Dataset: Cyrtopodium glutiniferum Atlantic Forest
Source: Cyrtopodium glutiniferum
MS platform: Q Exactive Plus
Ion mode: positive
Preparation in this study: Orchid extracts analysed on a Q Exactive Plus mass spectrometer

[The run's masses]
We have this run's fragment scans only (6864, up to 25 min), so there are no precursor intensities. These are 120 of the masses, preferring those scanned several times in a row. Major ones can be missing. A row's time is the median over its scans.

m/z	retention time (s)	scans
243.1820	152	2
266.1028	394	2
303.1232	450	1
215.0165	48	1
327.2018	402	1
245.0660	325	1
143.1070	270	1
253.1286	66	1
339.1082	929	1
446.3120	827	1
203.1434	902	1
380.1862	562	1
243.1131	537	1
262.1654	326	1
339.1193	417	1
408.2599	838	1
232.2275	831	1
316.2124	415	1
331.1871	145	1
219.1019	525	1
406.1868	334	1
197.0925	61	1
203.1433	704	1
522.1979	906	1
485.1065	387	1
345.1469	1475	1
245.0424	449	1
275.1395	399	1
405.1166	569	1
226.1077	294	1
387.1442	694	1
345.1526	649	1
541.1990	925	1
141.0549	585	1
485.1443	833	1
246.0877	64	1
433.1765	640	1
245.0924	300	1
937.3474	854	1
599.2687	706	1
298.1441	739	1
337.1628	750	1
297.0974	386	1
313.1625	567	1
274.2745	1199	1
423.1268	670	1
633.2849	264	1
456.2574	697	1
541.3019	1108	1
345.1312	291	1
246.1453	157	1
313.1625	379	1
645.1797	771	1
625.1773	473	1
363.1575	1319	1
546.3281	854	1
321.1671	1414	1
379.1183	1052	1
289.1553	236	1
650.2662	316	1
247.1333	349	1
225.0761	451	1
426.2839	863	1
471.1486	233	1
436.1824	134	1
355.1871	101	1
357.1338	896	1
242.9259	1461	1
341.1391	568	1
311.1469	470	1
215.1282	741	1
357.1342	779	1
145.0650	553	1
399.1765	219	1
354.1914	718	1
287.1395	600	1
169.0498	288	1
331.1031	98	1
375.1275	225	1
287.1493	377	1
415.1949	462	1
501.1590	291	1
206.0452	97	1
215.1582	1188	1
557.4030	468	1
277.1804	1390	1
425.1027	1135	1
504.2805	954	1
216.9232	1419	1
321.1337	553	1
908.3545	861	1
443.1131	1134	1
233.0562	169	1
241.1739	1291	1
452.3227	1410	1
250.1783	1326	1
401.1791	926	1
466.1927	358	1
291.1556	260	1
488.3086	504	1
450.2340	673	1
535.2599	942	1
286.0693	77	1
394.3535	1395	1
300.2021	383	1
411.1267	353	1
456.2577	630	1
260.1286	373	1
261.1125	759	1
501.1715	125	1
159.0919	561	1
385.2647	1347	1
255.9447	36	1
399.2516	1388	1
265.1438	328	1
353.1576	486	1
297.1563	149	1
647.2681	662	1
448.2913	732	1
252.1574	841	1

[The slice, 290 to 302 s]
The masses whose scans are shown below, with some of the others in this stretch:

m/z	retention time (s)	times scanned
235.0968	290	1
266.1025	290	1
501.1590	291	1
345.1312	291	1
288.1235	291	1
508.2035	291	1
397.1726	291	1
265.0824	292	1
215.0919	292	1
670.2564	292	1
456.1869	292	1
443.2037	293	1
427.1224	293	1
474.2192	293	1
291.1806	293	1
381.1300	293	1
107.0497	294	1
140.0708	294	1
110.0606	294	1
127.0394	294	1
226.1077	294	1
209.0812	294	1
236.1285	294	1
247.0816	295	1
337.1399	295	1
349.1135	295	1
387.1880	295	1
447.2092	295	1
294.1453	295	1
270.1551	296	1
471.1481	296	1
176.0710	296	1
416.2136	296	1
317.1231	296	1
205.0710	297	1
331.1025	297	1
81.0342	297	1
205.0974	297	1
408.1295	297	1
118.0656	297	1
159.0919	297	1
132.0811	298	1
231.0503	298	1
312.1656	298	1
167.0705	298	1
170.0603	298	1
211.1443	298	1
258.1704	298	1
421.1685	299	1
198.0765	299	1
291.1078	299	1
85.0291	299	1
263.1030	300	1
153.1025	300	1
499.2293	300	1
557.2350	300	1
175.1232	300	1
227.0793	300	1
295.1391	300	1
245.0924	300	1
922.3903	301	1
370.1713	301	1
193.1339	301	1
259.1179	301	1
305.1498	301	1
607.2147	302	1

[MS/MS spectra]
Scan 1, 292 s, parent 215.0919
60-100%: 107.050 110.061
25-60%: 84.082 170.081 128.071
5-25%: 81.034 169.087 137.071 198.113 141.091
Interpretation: Neutral losses: CH2O2 to 169.087, C2H2O3 to 141.091. Low-mass fragments fit 169.087 C9H13O3+, 141.091 C8H13O2+, 137.071 C7H9N2O+, 110.061 C6H8NO+, 107.050 C7H7O+, 84.082 C5H10N+, 81.034 C5H5O+. Often a marker: 84.082 (lysine or pipecolate immonium); isomers are possible.

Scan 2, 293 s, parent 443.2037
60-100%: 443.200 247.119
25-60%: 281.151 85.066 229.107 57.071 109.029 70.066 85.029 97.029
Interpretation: Formula candidates: C20H31N2O9+ 0.47. Neutral losses: C6H10O5 to 281.151. Low-mass fragments fit 109.029 C6H5O2+, 97.029 C5H5O2+, 85.066 C5H9O+, 85.029 C4H5O2+, 70.066 C4H8N+. Often a marker: 70.066 (proline immonium); isomers are possible.

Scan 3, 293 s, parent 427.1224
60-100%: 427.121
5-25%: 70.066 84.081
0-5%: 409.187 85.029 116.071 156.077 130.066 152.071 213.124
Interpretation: Low-mass fragments fit 156.077 C6H10N3O2+, 152.071 C8H10NO2+, 130.066 C9H8N+, 116.071 C5H10NO2+, 85.029 C4H5O2+, 84.081 C5H10N+. Often a marker: 130.066 (indole methylene), 84.081 (lysine or pipecolate immonium); isomers are possible.

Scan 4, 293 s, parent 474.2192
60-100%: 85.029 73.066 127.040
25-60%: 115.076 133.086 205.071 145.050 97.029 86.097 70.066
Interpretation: Ion formula C18H36NO13+; adduct and structure open. Confidence 0.99. Class: Fatty Acyls.
Fragment ions:
  73.066 = C4H9O+
  85.029 = C4H5O2+
  97.029 = C5H5O2+
  115.076 = C6H11O2+
  127.040 = C6H7O3+
  133.086 = C6H13O3+
  145.050 = C6H9O4+
  205.071 = C8H13O6+

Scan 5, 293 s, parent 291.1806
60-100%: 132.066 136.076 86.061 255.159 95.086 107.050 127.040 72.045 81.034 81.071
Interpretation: Neutral losses: 2 H2O to 255.159. Low-mass fragments fit 136.076 C8H10NO+, 95.086 C7H11+, 86.061 C4H8NO+, 81.071 C6H9+, 81.034 C5H5O+. Often a marker: 136.076 (tyrosine immonium); isomers are possible.

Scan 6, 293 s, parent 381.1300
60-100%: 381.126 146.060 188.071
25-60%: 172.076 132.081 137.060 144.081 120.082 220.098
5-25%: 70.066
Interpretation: Low-mass fragments fit 146.060 C9H8NO+, 144.081 C10H10N+, 132.081 C9H10N+, 120.082 C8H10N+. Often a marker: 120.082 (phenylalanine immonium); isomers are possible.

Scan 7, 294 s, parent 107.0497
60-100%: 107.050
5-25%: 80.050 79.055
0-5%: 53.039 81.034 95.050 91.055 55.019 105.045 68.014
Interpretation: Ion formula C7H7O+; adduct and structure open. Confidence 0.98.
Fragment ions:
  53.039 = C4H5+
  55.019 = C3H3O+
  79.055 = C6H7+
  81.034 = C5H5O+

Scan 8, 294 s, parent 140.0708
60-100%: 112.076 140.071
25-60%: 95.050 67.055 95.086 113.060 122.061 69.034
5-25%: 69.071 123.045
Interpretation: Ion formula C7H10NO2+; adduct and structure open. A better scan would help confirm this. Confidence 0.97.
Fragment ions:
  67.055 = C5H7+
  69.034 = C4H5O+
  69.071 = C5H9+
  95.050 = C6H7O+
  112.076 = C6H10NO+
  113.060 = C6H9O2+
  122.061 = C7H8NO+
  123.045 = C7H7O2+
  140.071 = C7H10NO2+ precursor

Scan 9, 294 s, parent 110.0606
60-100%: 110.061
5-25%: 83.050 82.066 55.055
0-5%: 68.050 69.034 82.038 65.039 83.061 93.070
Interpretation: Ion formula C6H8NO+; adduct and structure open. Confidence 0.95.
Fragment ions:
  55.055 = C4H7+
  65.039 = C5H5+
  68.050 = C4H6N+
  69.034 = C4H5O+
  82.066 = C5H8N+
  83.050 = C5H7O+
  110.061 = C6H8NO+ precursor

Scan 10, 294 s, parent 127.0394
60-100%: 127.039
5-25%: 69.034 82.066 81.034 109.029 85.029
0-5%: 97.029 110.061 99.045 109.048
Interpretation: Ion formula C6H7O3+; adduct and structure open. May be an in-source fragment. Confidence 0.98.
Fragment ions:
  69.034 = C4H5O+
  81.034 = C5H5O+
  85.029 = C4H5O2+
  97.029 = C5H5O2+
  99.045 = C5H7O2+
  109.029 = C6H5O2+
  127.039 = C6H7O3+ precursor

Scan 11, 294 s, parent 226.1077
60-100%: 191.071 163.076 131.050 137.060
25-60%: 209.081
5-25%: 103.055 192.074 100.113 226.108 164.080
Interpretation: Ion formula C11H16NO4+; adduct and structure open. Confidence 1.00.
Fragment ions:
  103.055 = C8H7+
  131.050 = C9H7O+
  137.060 = C8H9O2+
  163.076 = C10H11O2+
  191.071 = C11H11O3+
  226.108 = C11H16NO4+ precursor

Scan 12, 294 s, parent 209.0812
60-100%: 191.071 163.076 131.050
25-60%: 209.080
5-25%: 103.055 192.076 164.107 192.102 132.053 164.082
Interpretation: Likely formula C11H12O4 ([M+H]+, ion C11H13O4+). Confidence 0.91.
Fragment ions:
  103.055 = C8H7+
  131.050 = C9H7O+
  163.076 = C10H11O2+
  191.071 = C11H11O3+
  209.080 = C11H13O4+ precursor

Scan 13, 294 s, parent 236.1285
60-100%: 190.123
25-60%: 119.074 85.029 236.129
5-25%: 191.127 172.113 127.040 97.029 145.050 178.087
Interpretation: Likely formula C13H17NO3 ([M+H]+, ion C13H18NO3+). Confidence 0.97. Class: Carboxylic acids and derivatives.
Fragment ions:
  85.029 = C4H5O2+
  97.029 = C5H5O2+
  119.074 = C8H9N+•
  127.040 = C6H7O3+
  172.113 = C12H14N+
  178.087 = C10H12NO2+
  190.123 = C12H16NO+
  236.129 = C13H18NO3+ precursor

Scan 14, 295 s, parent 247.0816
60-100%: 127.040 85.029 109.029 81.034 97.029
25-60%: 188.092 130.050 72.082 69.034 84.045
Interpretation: Ion formula C10H15O7+; adduct and structure open. Confidence 1.00.
Fragment ions:
  69.034 = C4H5O+
  81.034 = C5H5O+
  85.029 = C4H5O2+
  97.029 = C5H5O2+
  109.029 = C6H5O2+
  127.040 = C6H7O3+

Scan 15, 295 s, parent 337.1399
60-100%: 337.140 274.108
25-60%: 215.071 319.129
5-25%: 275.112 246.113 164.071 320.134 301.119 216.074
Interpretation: Best ion formula, uncertain: C16H21N2O6+. Confidence 0.66.
Fragment ions:
  164.071 = C9H10NO2+
  215.071 = C13H11O3+
  246.113 = C14H16NO3+
  274.108 = C15H16NO4+
  301.119 = C16H17N2O4+
  337.140 = C16H21N2O6+ precursor

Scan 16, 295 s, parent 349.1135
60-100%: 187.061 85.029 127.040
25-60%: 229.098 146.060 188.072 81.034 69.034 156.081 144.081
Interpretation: Best ion formula, uncertain: C14H21O10+. Confidence 0.81.
Fragment ions:
  69.034 = C4H5O+
  81.034 = C5H5O+
  85.029 = C4H5O2+
  127.040 = C6H7O3+
  187.061 = C8H11O5+

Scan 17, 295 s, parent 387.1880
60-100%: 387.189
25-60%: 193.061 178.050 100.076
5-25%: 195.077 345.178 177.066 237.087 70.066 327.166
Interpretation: Likely formula C16H26N4O7 ([M+H]+, ion C16H27N4O7+). Confidence 0.77.
Fragment ions:
  70.066 = C4H8N+
  100.076 = C5H10NO+
  177.066 = C9H9N2O2+
  178.050 = C9H8NO3+
  193.061 = C9H9N2O3+
  195.077 = C9H11N2O3+
  387.189 = C16H27N4O7+ precursor

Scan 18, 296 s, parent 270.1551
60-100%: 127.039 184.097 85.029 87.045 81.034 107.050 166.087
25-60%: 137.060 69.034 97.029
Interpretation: Low-mass fragments fit 69.034 C4H5O+.

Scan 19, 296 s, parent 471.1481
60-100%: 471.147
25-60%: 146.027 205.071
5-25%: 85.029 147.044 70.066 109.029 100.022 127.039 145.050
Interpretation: Low-mass fragments fit 127.039 C6H7O3+, 109.029 C6H5O2+, 85.029 C4H5O2+, 70.066 C4H8N+. Often a marker: 70.066 (proline immonium); isomers are possible.

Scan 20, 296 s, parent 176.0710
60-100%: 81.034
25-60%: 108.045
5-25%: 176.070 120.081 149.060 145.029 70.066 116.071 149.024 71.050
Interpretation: Likely formula C10H9NO2 ([M+H]+, ion C10H10NO2+). Confidence 0.86.
Possible structures for C10H9NO2 [M+H]+ (probability):
  O=Cc1cccn1Cc1ccco1 (0.25)
  other (0.75)
Fragment ions:
  71.050 = C4H7O+
  81.034 = C5H5O+
  108.045 = C6H6NO+
  120.081 = C8H10N+
  145.029 = C9H5O2+
  149.060 = C9H9O2+
  176.070 = C10H10NO2+ precursor

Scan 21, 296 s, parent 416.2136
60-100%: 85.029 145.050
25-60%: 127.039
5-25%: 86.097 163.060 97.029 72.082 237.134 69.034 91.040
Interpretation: Ion formula C16H34NO11+; adduct and structure open. Confidence 0.99.
Fragment ions:
  69.034 = C4H5O+
  85.029 = C4H5O2+
  91.040 = C3H7O3+
  97.029 = C5H5O2+
  127.039 = C6H7O3+
  145.050 = C6H9O4+
  163.060 = C6H11O5+
  237.134 = C10H21O6+

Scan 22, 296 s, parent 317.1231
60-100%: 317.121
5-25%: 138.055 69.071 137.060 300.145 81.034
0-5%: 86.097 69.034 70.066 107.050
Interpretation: Neutral losses: C6H12O6 to 137.060. Low-mass fragments fit 138.055 C7H8NO2+, 107.050 C7H7O+, 86.097 C5H12N+, 81.034 C5H5O+, 69.071 C5H9+. Often a marker: 86.097 (leucine or isoleucine immonium); isomers are possible.

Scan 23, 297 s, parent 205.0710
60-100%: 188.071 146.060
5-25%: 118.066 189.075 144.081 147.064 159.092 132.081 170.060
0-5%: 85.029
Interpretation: Ion formula C8H13O6+; adduct and structure open. A better scan would help confirm this. Some main peaks are unassigned, so the spectrum may be mixed.

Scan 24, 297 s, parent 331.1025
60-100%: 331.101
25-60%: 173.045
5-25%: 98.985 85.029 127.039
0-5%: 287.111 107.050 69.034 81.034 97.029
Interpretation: Low-mass fragments fit 127.039 C6H7O3+, 107.050 C7H7O+, 97.029 C5H5O2+, 85.029 C4H5O2+, 81.034 C5H5O+, 69.034 C4H5O+.

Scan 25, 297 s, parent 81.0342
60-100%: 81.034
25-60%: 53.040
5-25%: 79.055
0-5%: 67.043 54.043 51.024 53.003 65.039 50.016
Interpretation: Neutral losses: CO to 53.040.

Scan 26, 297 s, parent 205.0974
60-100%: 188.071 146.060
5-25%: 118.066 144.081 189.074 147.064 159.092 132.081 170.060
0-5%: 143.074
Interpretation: [M+H]+ of Tryptophan (C11H12N2O2); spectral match. NC(Cc1c[nH]c2ccccc12)C(=O)O Alternative with the same formula: O=C(O)CNCc1c[nH]c2ccccc12.
Fragment ions:
  118.066 = C8H8N+
  132.081 = C9H10N+
  144.081 = C10H10N+
  146.060 = C9H8NO+
  159.092 = C10H11N2+
  170.060 = C11H8NO+
  188.071 = C11H10NO2+

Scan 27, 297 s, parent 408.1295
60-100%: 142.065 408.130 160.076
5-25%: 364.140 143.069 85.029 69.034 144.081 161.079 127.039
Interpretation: Likely formula C19H21NO9 ([M+H]+, ion C19H22NO9+). Confidence 0.88.
Possible structures for C19H21NO9 [M+H]+ (probability):
  O=C(O)CC(=O)OCC1OC(OCc2cnc3ccccc3c2)C(O)C(O)C1O (in silico) (0.06)
  O=C(O)CC(=O)OCC1OC(OCc2ccc3cccnc3c2)C(O)C(O)C1O (in silico) (0.04)
  other (0.90)
Fragment ions:
  69.034 = C4H5O+
  85.029 = C4H5O2+
  127.039 = C6H7O3+
  142.065 = C10H8N+
  144.081 = C10H10N+
  160.076 = C10H10NO+
  408.130 = C19H22NO9+ precursor

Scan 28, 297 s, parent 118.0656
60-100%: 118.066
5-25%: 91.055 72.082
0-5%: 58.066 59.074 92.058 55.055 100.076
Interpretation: Ion formula C8H8N+; adduct and structure open.

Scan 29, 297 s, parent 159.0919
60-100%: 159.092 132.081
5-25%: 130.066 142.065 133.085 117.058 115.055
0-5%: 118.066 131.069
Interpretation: Likely formula C10H10N2 ([M+H]+, ion C10H11N2+). Confidence 0.80.
Possible structures for C10H10N2 [M+H]+ (probability):
  1,2,3,4-tetrahydropyrrolo[2,3-b]indole, c1ccc2c3c([nH]c2c1)NCC3 (0.13)
  other (0.87)
Fragment ions:
  115.055 = C9H7+
  118.066 = C8H8N+
  130.066 = C9H8N+
  132.081 = C9H10N+
  142.065 = C10H8N+
  159.092 = C10H11N2+ precursor

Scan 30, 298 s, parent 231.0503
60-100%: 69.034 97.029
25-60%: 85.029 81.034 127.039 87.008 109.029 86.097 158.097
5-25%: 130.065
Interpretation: Low-mass fragments fit 127.039 C6H7O3+, 109.029 C6H5O2+, 97.029 C5H5O2+, 87.008 C3H3O3+, 85.029 C4H5O2+, 81.034 C5H5O+.

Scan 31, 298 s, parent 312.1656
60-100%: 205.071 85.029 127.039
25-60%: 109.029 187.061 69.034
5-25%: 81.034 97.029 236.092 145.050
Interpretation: Likely formula C12H22O8 ([M+NH4]+, ion C12H26NO8+). Confidence 0.99.
Possible structures for C12H22O8 [M+NH4]+ (probability):
  CC(=O)OCC1OC(OC(C)C(C)O)C(O)C(O)C1O (in silico) (0.10)
  other (0.90)
Fragment ions:
  69.034 = C4H5O+
  81.034 = C5H5O+
  85.029 = C4H5O2+
  97.029 = C5H5O2+
  109.029 = C6H5O2+
  127.039 = C6H7O3+
  145.050 = C6H9O4+

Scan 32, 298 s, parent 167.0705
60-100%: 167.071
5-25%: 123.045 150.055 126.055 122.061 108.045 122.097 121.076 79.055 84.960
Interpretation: Ion formula C9H11O3+; adduct and structure open. May be an in-source fragment.

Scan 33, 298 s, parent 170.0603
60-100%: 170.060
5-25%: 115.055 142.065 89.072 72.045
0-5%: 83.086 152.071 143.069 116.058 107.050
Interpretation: Likely formula C11H7NO ([M+H]+, ion C11H8NO+).

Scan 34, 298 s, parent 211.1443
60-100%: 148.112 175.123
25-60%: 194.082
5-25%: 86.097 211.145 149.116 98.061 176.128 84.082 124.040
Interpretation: Ion formula C11H19N2O2+; adduct and structure open. Confidence 1.00.
Fragment ions:
  84.082 = C5H10N+
  86.097 = C5H12N+
  98.061 = C5H8NO+
  124.040 = C6H6NO2+
  148.112 = C10H14N+
  175.123 = C11H15N2+
  211.145 = C11H19N2O2+ precursor

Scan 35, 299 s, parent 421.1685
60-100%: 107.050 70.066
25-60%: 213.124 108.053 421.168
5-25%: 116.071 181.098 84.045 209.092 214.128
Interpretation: Low-mass fragments fit 116.071 C5H10NO2+, 107.050 C7H7O+, 84.045 C4H6NO+, 70.066 C4H8N+. Often a marker: 70.066 (proline immonium); isomers are possible.

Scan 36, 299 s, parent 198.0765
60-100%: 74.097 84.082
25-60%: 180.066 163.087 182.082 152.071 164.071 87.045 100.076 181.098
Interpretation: Likely formula C9H11NO4 ([M+H]+, ion C9H12NO4+). Confidence 0.71.
Fragment ions:
  84.082 = C5H10N+
  87.045 = C4H7O2+
  100.076 = C5H10NO+
  152.071 = C8H10NO2+
  180.066 = C9H10NO3+

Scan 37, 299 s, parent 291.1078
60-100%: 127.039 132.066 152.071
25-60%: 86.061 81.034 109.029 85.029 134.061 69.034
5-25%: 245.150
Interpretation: Low-mass fragments fit 152.071 C8H10NO2+, 132.066 C5H10NO3+, 127.039 C6H7O3+, 109.029 C6H5O2+, 86.061 C4H8NO+, 85.029 C4H5O2+, 81.034 C5H5O+, 69.034 C4H5O+.

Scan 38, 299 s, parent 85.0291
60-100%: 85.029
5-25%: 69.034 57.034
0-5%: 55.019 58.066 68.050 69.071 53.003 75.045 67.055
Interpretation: Best ion formula, uncertain: C4H5O2+.

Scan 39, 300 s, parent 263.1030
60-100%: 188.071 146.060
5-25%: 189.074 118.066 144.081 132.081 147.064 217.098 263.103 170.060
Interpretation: Likely formula C13H14N2O4 ([M+H]+, ion C13H15N2O4+). Confidence 0.99.
Fragment ions:
  118.066 = C8H8N+
  132.081 = C9H10N+
  144.081 = C10H10N+
  146.060 = C9H8NO+
  170.060 = C11H8NO+
  188.071 = C11H10NO2+
  217.098 = C12H13N2O2+
  263.103 = C13H15N2O4+ precursor

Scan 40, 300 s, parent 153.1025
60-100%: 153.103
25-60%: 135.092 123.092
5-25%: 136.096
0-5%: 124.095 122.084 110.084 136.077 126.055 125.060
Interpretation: Likely formula C8H12N2O ([M+H]+, ion C8H13N2O+). Confidence 0.94.
Fragment ions:
  123.092 = C7H11N2+
  135.092 = C8H11N2+
  136.077 = C8H10NO+
  153.103 = C8H13N2O+ precursor

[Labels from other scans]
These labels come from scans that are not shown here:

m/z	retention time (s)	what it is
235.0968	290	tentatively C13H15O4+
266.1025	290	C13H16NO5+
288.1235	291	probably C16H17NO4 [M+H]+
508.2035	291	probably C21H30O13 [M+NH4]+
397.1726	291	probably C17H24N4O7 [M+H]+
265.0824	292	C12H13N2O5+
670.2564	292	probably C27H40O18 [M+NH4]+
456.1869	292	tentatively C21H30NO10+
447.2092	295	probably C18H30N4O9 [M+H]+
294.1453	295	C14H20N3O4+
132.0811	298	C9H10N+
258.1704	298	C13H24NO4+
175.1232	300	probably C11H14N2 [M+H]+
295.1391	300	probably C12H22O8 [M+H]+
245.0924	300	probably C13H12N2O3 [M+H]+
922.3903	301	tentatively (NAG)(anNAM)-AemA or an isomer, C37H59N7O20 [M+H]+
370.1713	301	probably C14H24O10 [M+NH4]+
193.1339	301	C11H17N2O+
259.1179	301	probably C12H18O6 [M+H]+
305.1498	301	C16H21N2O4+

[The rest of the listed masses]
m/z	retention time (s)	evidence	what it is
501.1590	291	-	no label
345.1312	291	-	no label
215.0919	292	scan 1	no label
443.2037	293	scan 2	no label
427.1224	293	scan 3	no label
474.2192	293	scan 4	C18H36NO13+
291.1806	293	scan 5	no label
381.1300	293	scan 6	no label
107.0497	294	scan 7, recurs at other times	C7H7O+ (perhaps background, or a peak's tail)
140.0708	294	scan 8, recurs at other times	probably C7H10NO2+ (perhaps background, or a peak's tail)
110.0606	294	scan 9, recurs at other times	C6H8NO+ (perhaps background, or a peak's tail)
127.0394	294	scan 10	C6H7O3+
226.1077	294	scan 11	C11H16NO4+
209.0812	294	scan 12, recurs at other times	probably C11H12O4 [M+H]+ (perhaps background, or a peak's tail)
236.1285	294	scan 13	probably C13H17NO3 [M+H]+
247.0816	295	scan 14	C10H15O7+
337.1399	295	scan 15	tentatively C16H21N2O6+
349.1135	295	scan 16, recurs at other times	tentatively C14H21O10+ (perhaps background, or a peak's tail)
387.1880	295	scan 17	probably C16H26N4O7 [M+H]+
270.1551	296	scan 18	no label
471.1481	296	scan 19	no label
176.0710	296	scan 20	probably C10H9NO2 [M+H]+
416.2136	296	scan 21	C16H34NO11+
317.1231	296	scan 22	no label
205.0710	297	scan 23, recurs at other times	probably C8H13O6+ (the spectrum may be mixed) (perhaps background, or a peak's tail)
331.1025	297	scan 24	no label
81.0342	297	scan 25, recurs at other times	no label (perhaps background, or a peak's tail)
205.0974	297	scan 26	putatively Tryptophan or an isomer, C11H12N2O2 [M+H]+
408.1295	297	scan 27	probably C19H21NO9 [M+H]+
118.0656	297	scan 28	probably C8H8N+
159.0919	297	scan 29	probably C10H10N2 [M+H]+
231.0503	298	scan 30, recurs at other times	no label (perhaps background, or a peak's tail)
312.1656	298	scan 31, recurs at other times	probably C12H22O8 [M+NH4]+ (perhaps background, or a peak's tail)
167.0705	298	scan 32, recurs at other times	probably C9H11O3+ (perhaps background, or a peak's tail)
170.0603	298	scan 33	probably C11H7NO [M+H]+
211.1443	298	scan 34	C11H19N2O2+
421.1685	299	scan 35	no label
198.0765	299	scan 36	probably C9H11NO4 [M+H]+
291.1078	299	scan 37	no label
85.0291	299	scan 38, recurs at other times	tentatively C4H5O2+ (perhaps background, or a peak's tail)
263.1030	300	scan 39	probably C13H14N2O4 [M+H]+
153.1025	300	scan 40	probably C8H12N2O [M+H]+
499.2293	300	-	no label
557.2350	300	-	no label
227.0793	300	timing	probably [M+Na]+ of the molecule that gives 205.0974 (putatively Tryptophan or an isomer)
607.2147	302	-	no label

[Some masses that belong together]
- At 297 s, 2 masses probably come from one molecule, putatively Tryptophan or an isomer (C11H12N2O2): 205.0974 [M+H]+ and 227.0793 [M+Na]+.